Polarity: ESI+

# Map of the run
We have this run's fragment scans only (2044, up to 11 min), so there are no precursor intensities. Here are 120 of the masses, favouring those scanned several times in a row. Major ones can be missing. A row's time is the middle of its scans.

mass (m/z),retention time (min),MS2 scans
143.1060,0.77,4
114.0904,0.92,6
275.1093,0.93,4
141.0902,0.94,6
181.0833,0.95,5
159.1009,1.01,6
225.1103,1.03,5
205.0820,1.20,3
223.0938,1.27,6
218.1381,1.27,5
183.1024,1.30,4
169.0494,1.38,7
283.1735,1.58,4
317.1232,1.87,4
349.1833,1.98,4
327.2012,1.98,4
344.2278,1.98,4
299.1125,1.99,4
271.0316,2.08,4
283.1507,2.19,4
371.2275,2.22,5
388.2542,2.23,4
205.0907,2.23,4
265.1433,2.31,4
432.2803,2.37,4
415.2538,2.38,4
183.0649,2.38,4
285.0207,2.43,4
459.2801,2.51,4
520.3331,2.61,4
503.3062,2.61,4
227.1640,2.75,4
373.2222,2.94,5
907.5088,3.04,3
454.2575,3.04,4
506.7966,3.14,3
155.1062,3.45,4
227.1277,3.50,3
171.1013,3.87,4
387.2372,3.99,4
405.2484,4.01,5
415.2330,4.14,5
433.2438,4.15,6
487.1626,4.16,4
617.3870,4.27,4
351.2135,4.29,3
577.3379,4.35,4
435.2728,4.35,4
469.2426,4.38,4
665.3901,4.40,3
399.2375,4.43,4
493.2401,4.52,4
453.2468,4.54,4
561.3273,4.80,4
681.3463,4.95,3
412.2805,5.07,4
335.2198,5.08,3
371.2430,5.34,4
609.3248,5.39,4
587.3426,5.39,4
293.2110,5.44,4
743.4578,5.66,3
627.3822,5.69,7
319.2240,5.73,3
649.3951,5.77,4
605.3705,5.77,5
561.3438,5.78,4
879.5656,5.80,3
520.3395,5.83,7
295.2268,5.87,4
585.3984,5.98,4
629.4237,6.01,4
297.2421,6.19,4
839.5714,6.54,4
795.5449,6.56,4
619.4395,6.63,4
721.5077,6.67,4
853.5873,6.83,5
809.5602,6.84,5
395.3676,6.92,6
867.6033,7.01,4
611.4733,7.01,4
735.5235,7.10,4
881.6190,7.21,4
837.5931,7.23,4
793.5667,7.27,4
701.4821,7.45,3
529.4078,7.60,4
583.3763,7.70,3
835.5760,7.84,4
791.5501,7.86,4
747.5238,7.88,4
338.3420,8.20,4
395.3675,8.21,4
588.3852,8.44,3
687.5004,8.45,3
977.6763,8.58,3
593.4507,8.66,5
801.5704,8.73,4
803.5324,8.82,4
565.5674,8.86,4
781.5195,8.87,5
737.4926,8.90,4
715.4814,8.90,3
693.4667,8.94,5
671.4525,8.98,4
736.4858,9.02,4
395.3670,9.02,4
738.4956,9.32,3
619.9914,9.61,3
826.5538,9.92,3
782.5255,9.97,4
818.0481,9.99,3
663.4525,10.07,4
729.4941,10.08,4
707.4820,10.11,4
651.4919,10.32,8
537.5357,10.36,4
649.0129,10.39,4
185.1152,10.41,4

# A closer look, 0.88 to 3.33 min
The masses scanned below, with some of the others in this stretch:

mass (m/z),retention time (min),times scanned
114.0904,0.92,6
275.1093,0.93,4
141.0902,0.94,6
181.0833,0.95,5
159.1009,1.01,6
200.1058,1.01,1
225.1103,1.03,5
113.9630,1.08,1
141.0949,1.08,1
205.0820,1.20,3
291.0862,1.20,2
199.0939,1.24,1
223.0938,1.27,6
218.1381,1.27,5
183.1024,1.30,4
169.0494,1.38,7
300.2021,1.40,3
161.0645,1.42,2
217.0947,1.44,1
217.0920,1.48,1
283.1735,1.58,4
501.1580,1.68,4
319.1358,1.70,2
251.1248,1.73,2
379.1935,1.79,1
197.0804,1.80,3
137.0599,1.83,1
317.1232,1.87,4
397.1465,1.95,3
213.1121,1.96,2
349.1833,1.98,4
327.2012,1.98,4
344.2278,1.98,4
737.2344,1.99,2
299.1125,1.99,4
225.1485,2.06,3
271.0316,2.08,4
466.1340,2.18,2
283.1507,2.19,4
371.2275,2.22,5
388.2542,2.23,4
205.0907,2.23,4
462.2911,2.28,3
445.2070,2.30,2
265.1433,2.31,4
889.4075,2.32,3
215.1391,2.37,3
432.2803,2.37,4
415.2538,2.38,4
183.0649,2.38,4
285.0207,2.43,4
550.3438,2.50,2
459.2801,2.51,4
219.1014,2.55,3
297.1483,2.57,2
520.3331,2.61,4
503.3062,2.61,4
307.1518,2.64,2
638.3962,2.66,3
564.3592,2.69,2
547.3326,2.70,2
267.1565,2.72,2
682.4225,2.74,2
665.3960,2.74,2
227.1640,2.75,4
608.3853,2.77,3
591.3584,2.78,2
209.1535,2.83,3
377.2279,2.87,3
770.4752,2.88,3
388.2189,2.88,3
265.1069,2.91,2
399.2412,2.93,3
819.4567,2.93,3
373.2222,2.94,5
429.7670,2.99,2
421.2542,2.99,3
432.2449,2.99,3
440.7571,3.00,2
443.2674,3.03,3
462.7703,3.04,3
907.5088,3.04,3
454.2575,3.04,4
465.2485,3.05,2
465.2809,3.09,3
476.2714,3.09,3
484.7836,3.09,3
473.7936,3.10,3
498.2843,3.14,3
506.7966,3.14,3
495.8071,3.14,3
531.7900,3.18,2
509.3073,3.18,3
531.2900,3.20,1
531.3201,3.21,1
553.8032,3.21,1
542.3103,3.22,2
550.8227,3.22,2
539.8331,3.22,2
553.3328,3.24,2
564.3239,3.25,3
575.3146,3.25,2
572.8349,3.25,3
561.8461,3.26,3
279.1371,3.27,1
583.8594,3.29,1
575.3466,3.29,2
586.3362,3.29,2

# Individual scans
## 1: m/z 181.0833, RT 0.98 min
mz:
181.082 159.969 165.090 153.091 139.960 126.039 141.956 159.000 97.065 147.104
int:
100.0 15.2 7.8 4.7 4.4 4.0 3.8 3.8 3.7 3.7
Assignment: Ion formula probably C8H14NaO3+. A better scan would help confirm this.

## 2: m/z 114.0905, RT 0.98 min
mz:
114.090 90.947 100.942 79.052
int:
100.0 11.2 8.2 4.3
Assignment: Likely inorganic or metal-containing ion. A better scan would help confirm this.

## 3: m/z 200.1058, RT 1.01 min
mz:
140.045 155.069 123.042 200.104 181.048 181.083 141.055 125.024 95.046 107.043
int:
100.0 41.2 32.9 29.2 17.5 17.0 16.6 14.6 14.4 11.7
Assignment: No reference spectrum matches. No confident formula.

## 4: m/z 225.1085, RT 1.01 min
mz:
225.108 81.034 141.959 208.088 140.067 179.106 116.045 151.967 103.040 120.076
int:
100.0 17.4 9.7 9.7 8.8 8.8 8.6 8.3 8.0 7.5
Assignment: Ion formula probably C10H18NaO4+. A better scan would help confirm this.

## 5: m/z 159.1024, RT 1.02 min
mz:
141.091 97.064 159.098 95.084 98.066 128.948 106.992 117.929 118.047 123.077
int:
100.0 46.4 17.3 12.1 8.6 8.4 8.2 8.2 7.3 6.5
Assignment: Ion C8H15O3+, likely [M+H]+ of C8H14O3; structure open. A better scan would help confirm this.
Peaks: m/z 141.091 C8H13O2+ (H2O lost); m/z 97.064 C6H9O+ (C2H6O2 lost)

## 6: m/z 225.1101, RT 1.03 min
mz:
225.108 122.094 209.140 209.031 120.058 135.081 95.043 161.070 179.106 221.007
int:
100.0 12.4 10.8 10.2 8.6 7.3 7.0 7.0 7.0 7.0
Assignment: Ion formula probably C10H18NaO4+. A better scan would help confirm this.

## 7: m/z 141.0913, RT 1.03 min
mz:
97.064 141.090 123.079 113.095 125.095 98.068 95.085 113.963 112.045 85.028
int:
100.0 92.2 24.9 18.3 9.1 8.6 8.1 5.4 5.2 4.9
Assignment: Appears at about the same time as scan 5, and together they fit one molecule, C8H14O3, as [M+H]+ there and [M+H-H2O]+ here. That would make the ion C8H13O2+.
Peaks: m/z 141.090 C8H13O2+ precursor; m/z 113.095 C7H13O+ (CO lost); m/z 97.064 C6H9O+ (C2H4O lost); m/z 95.085 C7H11+ (CH2O2 lost); m/z 85.028 C4H5O2+ (C4H8 lost)

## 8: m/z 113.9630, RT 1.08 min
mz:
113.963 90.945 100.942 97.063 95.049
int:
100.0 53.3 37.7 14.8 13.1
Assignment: Likely inorganic or metal-containing ion.

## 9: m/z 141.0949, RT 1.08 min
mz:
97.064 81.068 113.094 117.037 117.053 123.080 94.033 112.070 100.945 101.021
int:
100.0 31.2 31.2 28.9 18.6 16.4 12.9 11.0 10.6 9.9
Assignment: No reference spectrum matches. No confident formula.

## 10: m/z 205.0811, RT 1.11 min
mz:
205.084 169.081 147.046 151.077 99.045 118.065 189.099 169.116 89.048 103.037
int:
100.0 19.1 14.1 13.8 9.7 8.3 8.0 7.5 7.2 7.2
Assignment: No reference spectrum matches. No confident formula. Fragments with one fitting formula: 118.065 C8H8N+.

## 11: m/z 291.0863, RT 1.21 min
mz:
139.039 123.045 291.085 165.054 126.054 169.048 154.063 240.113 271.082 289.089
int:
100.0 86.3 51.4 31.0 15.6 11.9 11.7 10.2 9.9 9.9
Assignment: Ion C15H15O6+, likely [M+H]+ of C15H14O6; structure open. Class: Flavonoids.
Ranked candidates for C15H14O6 [M+H]+: 0.35 epicatechin, Oc1cc(O)c2c(c1)OC(c1ccc(O)c(O)c1)C(O)C2; 0.06 Robinetinidol, Oc1ccc2c(c1)OC(c1cc(O)c(O)c(O)c1)C(O)C2; 0.04 2-(2,3-dihydroxyphenyl)-3,4-dihydro-2H-chromene-3,5,7-triol, Oc1cc(O)c2c(c1)OC(c1cccc(O)c1O)C(O)C2; 0.55 none of these
Peaks: m/z 291.085 C15H15O6+ precursor; m/z 169.048 C8H9O4+; m/z 165.054 C9H9O3+; m/z 139.039 C7H7O3+

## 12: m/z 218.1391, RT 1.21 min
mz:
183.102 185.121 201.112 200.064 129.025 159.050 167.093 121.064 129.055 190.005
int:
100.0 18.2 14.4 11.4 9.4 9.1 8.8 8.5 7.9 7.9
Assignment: Ion formula probably C10H20NO4+.

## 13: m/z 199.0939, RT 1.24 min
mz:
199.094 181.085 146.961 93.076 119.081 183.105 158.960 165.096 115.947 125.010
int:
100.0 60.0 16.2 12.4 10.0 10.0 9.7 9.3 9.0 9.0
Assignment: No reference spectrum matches. No confident formula. Fragments with one fitting formula: 119.081 C4H11N2O2+.

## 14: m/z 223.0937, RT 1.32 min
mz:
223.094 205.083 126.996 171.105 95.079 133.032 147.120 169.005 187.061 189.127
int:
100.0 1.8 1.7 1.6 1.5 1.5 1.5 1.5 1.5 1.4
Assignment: Ion formula probably C10H16NaO4+.

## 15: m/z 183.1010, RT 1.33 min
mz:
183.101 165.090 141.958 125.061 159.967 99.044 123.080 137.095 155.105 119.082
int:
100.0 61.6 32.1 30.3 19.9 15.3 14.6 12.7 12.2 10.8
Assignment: Ion formula probably C10H15O3+.

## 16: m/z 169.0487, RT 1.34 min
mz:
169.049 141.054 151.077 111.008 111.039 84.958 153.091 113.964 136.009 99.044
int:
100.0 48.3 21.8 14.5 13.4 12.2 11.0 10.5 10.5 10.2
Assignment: The ion is C8H9O4+. A better scan would help confirm this.

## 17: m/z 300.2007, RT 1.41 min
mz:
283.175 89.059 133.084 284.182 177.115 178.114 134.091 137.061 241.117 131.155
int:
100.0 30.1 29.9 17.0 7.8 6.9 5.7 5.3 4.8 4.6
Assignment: Ion formula probably C12H30NO7+. A better scan would help confirm this.

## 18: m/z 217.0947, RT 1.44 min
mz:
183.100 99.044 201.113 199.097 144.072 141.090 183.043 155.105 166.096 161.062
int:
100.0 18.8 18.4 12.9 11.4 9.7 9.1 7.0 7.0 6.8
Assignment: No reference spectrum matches. No confident formula. Fragments with one fitting formula: 99.044 C5H7O2+.

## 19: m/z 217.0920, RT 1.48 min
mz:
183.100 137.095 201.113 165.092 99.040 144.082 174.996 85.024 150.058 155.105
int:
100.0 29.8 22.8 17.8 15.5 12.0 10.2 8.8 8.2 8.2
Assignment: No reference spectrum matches. No confident formula.

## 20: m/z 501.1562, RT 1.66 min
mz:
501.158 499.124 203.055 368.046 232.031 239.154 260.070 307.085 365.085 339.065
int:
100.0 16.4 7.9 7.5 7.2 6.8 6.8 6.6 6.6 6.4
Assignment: Ion formula probably C20H30NaO13+. A better scan would help confirm this.

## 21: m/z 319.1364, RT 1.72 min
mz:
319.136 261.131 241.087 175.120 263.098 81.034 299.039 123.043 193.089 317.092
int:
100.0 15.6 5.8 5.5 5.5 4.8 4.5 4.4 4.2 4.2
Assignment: Ion formula probably C12H24NaO8+. A better scan would help confirm this.

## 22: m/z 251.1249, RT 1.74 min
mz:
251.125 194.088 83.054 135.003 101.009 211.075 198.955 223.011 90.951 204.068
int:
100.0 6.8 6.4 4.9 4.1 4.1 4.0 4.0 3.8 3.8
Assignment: Ion formula probably C12H20NaO4+. A better scan would help confirm this.

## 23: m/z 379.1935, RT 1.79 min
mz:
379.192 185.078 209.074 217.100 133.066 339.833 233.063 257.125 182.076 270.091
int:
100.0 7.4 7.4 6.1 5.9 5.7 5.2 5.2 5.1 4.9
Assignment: Ion formula probably C15H32NaO9+. This ion alone may not settle the call.

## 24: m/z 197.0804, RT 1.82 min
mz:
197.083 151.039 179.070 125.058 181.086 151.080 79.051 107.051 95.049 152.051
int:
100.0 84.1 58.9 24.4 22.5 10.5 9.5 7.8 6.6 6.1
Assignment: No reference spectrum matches. Candidate ion formulas, none certain: C10H13O4+, score 0.95. The first would be C10H12O4 as [M+H]+. If C10H13O4+: fragment formulas: 179.070 C10H11O3+, 151.039 C8H7O3+, 95.049 C6H7O+. Precursor loses H2O to 179.070, C2H6O to 151.039.

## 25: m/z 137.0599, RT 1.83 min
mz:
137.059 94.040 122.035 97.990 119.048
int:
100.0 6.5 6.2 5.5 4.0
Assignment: Ion C8H9O2+, likely [M+H]+ of C8H8O2; structure open.
Ranked candidates for C8H8O2 [M+H]+: 0.23 2,7-dimethyl-6-oxabicyclo[3.1.1]hepta-1,3,5(7)-trien-3-ol, Cc1c(O)cc2c(C)c1O2; 0.09 CC1=CC(=O)C(=CO)C=C1; 0.07 5-methyl-2H-furo[2,3-c]pyran, CC1=CC2=CCOC2=CO1; 0.05 1,4-dimethoxycyclohexa-1,3-dien-5-yne, COc1c#cc(OC)cc1; 0.56 none of these
Peaks: m/z 137.059 C8H9O2+ precursor; m/z 122.035 C7H6O2+•; m/z 119.048 C8H7O+ (H2O lost); m/z 94.040 C6H6O+•

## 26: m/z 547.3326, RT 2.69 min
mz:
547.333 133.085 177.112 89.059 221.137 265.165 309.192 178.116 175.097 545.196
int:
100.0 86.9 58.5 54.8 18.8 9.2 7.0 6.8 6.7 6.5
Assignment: Level 3: related to the [M+H]+ ion of decaethylene glycol, OCCOCCOCCOCCOCCOCCOCCOCCOCCOCCO, with +C4H8O2 (+88.0524 Da). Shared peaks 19, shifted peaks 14. That gives C24H50O13 ([M+H]+). The formula is firmer than the structure.
Peaks: m/z 547.333 C24H51O13+ precursor; m/z 221.137 C10H21O5+; m/z 177.112 C8H17O4+; m/z 133.085 C6H13O3+; m/z 89.059 C4H9O2+

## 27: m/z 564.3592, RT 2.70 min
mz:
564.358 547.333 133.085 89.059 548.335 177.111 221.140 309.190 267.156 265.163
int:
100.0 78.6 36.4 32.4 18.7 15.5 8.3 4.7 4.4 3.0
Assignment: Comes out with scan 26, and together they fit one molecule, C24H50O13, as [M+H]+ there and [M+NH4]+ here. Best structure, with high confidence: dodecaethylene glycol, OCCOCCOCCOCCOCCOCCOCCOCCOCCOCCOCCOCCO (C24H50O13, [M+NH4]+).

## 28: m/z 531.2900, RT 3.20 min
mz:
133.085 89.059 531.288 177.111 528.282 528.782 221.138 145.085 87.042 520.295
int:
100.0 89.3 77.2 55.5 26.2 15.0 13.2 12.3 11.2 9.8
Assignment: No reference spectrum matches. No confident formula. Fragments with one fitting formula: 145.085 C7H13O3+, 133.085 C6H13O3+, 89.059 C4H9O2+.

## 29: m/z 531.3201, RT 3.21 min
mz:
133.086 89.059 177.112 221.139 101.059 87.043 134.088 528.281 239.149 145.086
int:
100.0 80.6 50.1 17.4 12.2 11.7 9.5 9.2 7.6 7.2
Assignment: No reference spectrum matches. No confident formula. Fragments with one fitting formula: 145.086 C7H13O3+, 133.086 C6H13O3+, 101.059 C5H9O2+, 89.059 C4H9O2+.

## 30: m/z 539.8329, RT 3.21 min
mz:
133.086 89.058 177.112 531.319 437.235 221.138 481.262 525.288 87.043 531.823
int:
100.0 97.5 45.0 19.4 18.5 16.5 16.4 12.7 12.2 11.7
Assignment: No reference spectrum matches. No confident formula. Fragments with one fitting formula: 133.086 C6H13O3+, 87.043 C4H7O2+.

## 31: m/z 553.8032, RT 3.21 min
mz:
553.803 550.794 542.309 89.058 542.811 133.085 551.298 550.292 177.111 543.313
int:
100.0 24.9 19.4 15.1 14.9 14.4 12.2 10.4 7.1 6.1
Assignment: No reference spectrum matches. No confident formula. Fragments with one fitting formula: 133.085 C6H13O3+.

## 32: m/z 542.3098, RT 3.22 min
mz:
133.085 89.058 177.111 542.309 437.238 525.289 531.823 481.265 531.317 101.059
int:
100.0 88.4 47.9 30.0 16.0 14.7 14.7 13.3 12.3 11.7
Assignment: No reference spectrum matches. No confident formula. Fragments with one fitting formula: 133.085 C6H13O3+, 101.059 C5H9O2+.

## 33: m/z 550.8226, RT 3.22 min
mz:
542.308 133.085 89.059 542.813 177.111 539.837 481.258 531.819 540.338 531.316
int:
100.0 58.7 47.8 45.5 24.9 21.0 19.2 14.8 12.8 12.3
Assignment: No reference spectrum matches. No confident formula. Fragments with one fitting formula: 89.059 C4H9O2+.

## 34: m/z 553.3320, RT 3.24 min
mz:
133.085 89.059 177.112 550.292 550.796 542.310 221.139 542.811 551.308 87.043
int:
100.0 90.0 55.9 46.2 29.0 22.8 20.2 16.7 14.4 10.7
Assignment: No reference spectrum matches. No confident formula. Fragments with one fitting formula: 133.085 C6H13O3+, 89.059 C4H9O2+, 87.043 C4H7O2+.

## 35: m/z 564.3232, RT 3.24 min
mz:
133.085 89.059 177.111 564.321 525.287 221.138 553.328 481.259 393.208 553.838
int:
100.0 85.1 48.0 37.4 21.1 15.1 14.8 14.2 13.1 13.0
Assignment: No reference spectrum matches. No confident formula. Fragments with one fitting formula: 89.059 C4H9O2+.

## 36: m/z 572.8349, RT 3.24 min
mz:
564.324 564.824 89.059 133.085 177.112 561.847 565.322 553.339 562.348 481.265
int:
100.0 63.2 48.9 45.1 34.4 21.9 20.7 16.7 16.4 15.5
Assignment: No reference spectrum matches. No confident formula. Fragments with one fitting formula: 133.085 C6H13O3+, 89.059 C4H9O2+.

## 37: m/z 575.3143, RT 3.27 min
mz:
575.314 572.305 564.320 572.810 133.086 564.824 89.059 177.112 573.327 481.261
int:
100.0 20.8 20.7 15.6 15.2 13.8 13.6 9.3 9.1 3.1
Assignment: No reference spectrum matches. No confident formula. Fragments with one fitting formula: 133.086 C6H13O3+, 89.059 C4H9O2+.

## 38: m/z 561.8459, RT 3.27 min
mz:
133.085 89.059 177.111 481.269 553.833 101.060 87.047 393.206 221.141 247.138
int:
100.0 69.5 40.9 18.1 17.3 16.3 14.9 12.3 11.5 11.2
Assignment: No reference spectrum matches. No confident formula. Fragments with one fitting formula: 133.085 C6H13O3+, 101.060 C5H9O2+, 89.059 C4H9O2+.

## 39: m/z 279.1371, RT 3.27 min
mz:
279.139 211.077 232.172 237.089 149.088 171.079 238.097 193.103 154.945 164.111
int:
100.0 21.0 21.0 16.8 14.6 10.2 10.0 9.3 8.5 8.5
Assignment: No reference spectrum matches. No confident formula. Precursor loses C3H6 to 237.089.

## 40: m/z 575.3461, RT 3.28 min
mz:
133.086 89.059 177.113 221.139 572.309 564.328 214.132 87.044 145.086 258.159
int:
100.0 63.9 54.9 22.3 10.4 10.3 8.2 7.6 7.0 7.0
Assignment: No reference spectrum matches. No confident formula. Fragments with one fitting formula: 145.086 C7H13O3+, 133.086 C6H13O3+, 89.059 C4H9O2+, 87.044 C4H7O2+.

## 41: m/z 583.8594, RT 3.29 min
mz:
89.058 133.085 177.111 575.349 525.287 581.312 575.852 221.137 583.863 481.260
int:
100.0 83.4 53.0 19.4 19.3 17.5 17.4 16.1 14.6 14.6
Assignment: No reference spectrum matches. No confident formula.

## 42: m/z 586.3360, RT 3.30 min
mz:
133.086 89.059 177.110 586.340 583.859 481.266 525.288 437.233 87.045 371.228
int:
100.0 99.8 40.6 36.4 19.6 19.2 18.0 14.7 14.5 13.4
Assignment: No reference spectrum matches. No confident formula. Fragments with one fitting formula: 133.086 C6H13O3+.

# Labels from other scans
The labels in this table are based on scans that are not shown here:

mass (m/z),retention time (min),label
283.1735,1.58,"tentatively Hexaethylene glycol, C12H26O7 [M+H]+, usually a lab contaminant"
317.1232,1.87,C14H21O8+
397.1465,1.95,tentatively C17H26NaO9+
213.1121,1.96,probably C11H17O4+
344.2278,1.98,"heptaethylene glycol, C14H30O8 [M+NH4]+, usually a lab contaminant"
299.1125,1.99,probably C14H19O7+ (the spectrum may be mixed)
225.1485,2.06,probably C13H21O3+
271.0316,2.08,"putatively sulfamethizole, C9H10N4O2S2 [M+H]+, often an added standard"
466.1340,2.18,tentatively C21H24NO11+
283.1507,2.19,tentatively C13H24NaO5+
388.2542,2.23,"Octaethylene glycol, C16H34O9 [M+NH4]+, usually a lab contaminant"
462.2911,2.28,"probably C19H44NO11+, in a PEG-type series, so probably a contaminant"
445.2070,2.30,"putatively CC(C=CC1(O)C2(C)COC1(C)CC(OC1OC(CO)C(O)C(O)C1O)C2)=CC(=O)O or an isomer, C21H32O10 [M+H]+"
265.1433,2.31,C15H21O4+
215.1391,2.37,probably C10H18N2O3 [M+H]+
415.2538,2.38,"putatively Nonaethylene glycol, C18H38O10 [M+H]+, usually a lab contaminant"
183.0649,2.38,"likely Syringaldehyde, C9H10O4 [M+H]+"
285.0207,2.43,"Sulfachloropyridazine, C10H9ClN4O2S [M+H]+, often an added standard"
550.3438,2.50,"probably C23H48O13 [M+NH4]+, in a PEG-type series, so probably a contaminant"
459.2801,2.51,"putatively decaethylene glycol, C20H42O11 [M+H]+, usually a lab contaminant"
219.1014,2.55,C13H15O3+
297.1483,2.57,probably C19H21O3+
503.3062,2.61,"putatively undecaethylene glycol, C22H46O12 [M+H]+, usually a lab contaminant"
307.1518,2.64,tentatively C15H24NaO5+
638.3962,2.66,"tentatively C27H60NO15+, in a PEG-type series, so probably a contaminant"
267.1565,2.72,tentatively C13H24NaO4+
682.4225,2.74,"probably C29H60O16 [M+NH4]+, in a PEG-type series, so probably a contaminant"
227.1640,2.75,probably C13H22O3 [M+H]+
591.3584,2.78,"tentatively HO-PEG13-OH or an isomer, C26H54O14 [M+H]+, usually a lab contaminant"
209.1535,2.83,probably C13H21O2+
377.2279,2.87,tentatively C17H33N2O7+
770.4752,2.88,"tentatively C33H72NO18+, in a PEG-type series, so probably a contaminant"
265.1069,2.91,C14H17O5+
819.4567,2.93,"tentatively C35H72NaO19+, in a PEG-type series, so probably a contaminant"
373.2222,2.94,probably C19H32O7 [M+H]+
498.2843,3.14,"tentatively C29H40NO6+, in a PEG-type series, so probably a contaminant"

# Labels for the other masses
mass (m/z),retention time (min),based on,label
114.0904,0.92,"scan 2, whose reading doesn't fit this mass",unassigned
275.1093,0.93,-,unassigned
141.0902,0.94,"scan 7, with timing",probably [M+H-H2O]+ of the molecule that gives 159.1009 (C8H14O3)
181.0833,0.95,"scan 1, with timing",probably [M+Na]+ of the molecule that gives 159.1009 (C8H14O3)
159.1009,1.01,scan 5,probably C8H14O3 [M+H]+
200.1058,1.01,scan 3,unassigned
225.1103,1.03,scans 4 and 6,tentatively C10H18NaO4+
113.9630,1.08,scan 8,probably an inorganic or metal-containing ion
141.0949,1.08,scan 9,unassigned
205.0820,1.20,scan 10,unassigned
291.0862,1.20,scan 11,probably C15H14O6 [M+H]+
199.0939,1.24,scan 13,unassigned
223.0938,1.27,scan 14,tentatively C10H16NaO4+
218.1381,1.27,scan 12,tentatively C10H20NO4+
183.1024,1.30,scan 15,tentatively C10H15O3+
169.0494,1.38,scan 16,probably C8H9O4+
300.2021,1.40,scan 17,tentatively C12H30NO7+
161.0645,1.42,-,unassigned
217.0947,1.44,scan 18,unassigned
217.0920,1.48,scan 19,unassigned
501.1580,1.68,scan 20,tentatively C20H30NaO13+
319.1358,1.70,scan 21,tentatively C12H24NaO8+
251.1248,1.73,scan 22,tentatively C12H20NaO4+
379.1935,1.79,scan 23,tentatively C15H32NaO9+
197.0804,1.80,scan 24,unassigned
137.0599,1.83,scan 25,probably C8H8O2 [M+H]+
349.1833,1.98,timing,"probably [M+Na]+ of the molecule that gives 344.2278 (heptaethylene glycol), usually a lab contaminant"
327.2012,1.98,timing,"probably [M+H]+ of the molecule that gives 344.2278 (heptaethylene glycol), usually a lab contaminant"
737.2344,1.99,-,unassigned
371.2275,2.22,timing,"probably [M+H]+ of the molecule that gives 388.2542 (Octaethylene glycol), usually a lab contaminant"
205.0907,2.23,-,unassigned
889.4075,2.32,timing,probably [2M+H]+ of the molecule that gives 445.2070 (C21H32O10)
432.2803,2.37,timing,"probably [M+NH4]+ of the molecule that gives 415.2538 (putatively Nonaethylene glycol), usually a lab contaminant"
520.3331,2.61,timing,"probably [M+NH4]+ of the molecule that gives 503.3062 (putatively undecaethylene glycol), usually a lab contaminant"
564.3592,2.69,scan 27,"likely dodecaethylene glycol, C24H50O13 [M+NH4]+, usually a lab contaminant"
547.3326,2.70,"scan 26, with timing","probably [M+H]+ of the molecule that gives 564.3592 (likely dodecaethylene glycol), usually a lab contaminant"
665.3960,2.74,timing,"probably [M+H]+ of the molecule that gives 682.4225 (C29H60O16), in a PEG-type series, so probably a contaminant"
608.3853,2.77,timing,"probably [M+NH4]+ of the molecule that gives 591.3584 (tentatively HO-PEG13-OH or an isomer), usually a lab contaminant"
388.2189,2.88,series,"probably a PEG-type polymer or detergent, one of a series with steps of C2H4O"
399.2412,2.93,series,"probably a PEG-type polymer or detergent, one of a series with steps of C2H4O"
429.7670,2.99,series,"probably a PEG-type polymer or detergent, one of a series with steps of C2H4O"
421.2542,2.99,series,"probably a PEG-type polymer or detergent, one of a series with steps of C2H4O"
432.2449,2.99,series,"probably a PEG-type polymer or detergent, one of a series with steps of C2H4O"
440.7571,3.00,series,"probably a PEG-type polymer or detergent, one of a series with steps of C2H4O"
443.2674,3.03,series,"probably a PEG-type polymer or detergent, one of a series with steps of C2H4O"
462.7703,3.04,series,"probably a PEG-type polymer or detergent, one of a series with steps of C2H4O"
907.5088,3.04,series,"probably a PEG-type polymer or detergent, one of a series with steps of C2H4O"
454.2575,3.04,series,"probably a PEG-type polymer or detergent, one of a series with steps of C2H4O"
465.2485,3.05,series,"probably a PEG-type polymer or detergent, one of a series with steps of C2H4O"
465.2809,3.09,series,"probably a PEG-type polymer or detergent, one of a series with steps of C2H4O"
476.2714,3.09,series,"probably a PEG-type polymer or detergent, one of a series with steps of C2H4O"
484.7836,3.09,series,"probably a PEG-type polymer or detergent, one of a series with steps of C2H4O"
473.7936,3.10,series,"probably a PEG-type polymer or detergent, one of a series with steps of C2H4O"
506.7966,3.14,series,"probably a PEG-type polymer or detergent, one of a series with steps of C2H4O"
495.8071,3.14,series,"probably a PEG-type polymer or detergent, one of a series with steps of C2H4O"
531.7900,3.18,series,"probably a PEG-type polymer or detergent, one of a series with steps of C2H4O"
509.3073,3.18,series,"probably a PEG-type polymer or detergent, one of a series with steps of C2H4O"
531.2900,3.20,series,"probably a PEG-type polymer or detergent, one of a series with steps of C2H4O"
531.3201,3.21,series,"probably a PEG-type polymer or detergent, one of a series with steps of C2H4O"
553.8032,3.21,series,"probably a PEG-type polymer or detergent, one of a series with steps of C2H4O"
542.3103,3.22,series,"probably a PEG-type polymer or detergent, one of a series with steps of C2H4O"
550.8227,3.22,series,"probably a PEG-type polymer or detergent, one of a series with steps of C2H4O"
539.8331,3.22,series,"probably a PEG-type polymer or detergent, one of a series with steps of C2H4O"
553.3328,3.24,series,"probably a PEG-type polymer or detergent, one of a series with steps of C2H4O"
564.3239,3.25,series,"probably a PEG-type polymer or detergent, one of a series with steps of C2H4O"
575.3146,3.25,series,"probably a PEG-type polymer or detergent, one of a series with steps of C2H4O"
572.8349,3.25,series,"probably a PEG-type polymer or detergent, one of a series with steps of C2H4O"
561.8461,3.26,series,"probably a PEG-type polymer or detergent, one of a series with steps of C2H4O"
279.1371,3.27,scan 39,unassigned
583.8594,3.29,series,"probably a PEG-type polymer or detergent, one of a series with steps of C2H4O"
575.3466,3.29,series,"probably a PEG-type polymer or detergent, one of a series with steps of C2H4O"
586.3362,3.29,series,"probably a PEG-type polymer or detergent, one of a series with steps of C2H4O"

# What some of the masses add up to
- At 1.01 min, 3 masses probably come from one molecule, C8H14O3: 159.1009 [M+H]+, 181.0833 [M+Na]+ and 141.0902 [M+H-H2O]+.
- At 1.98 min, 3 masses probably come from one molecule, heptaethylene glycol (C14H30O8), usually a lab contaminant: 344.2278 [M+NH4]+, 327.2012 [M+H]+ and 349.1833 [M+Na]+.
- At 2.23 min, 2 masses probably come from one molecule, Octaethylene glycol (C16H34O9), usually a lab contaminant: 388.2542 [M+NH4]+ and 371.2275 [M+H]+.
- At 2.30 min, 2 masses probably come from one molecule, putatively CC(C=CC1(O)C2(C)COC1(C)CC(OC1OC(CO)C(O)C(O)C1O)C2)=CC(=O)O or an isomer (C21H32O10): 445.2070 [M+H]+ and 889.4075 [2M+H]+.
- At 2.38 min, 2 masses probably come from one molecule, putatively Nonaethylene glycol (C18H38O10), usually a lab contaminant: 415.2538 [M+H]+ and 432.2803 [M+NH4]+.
- At 2.61 min, 2 masses probably come from one molecule, putatively undecaethylene glycol (C22H46O12), usually a lab contaminant: 503.3062 [M+H]+ and 520.3331 [M+NH4]+.
- At 2.69 min, 2 masses probably come from one molecule, likely dodecaethylene glycol (C24H50O13), usually a lab contaminant: 564.3592 [M+NH4]+ and 547.3326 [M+H]+.
- At 2.74 min, 2 masses probably come from one molecule, C29H60O16, in a PEG-type series, so probably a contaminant: 682.4225 [M+NH4]+ and 665.3960 [M+H]+.
- At 2.78 min, 2 masses probably come from one molecule, tentatively HO-PEG13-OH or an isomer (C26H54O14), usually a lab contaminant: 591.3584 [M+H]+ and 608.3853 [M+NH4]+.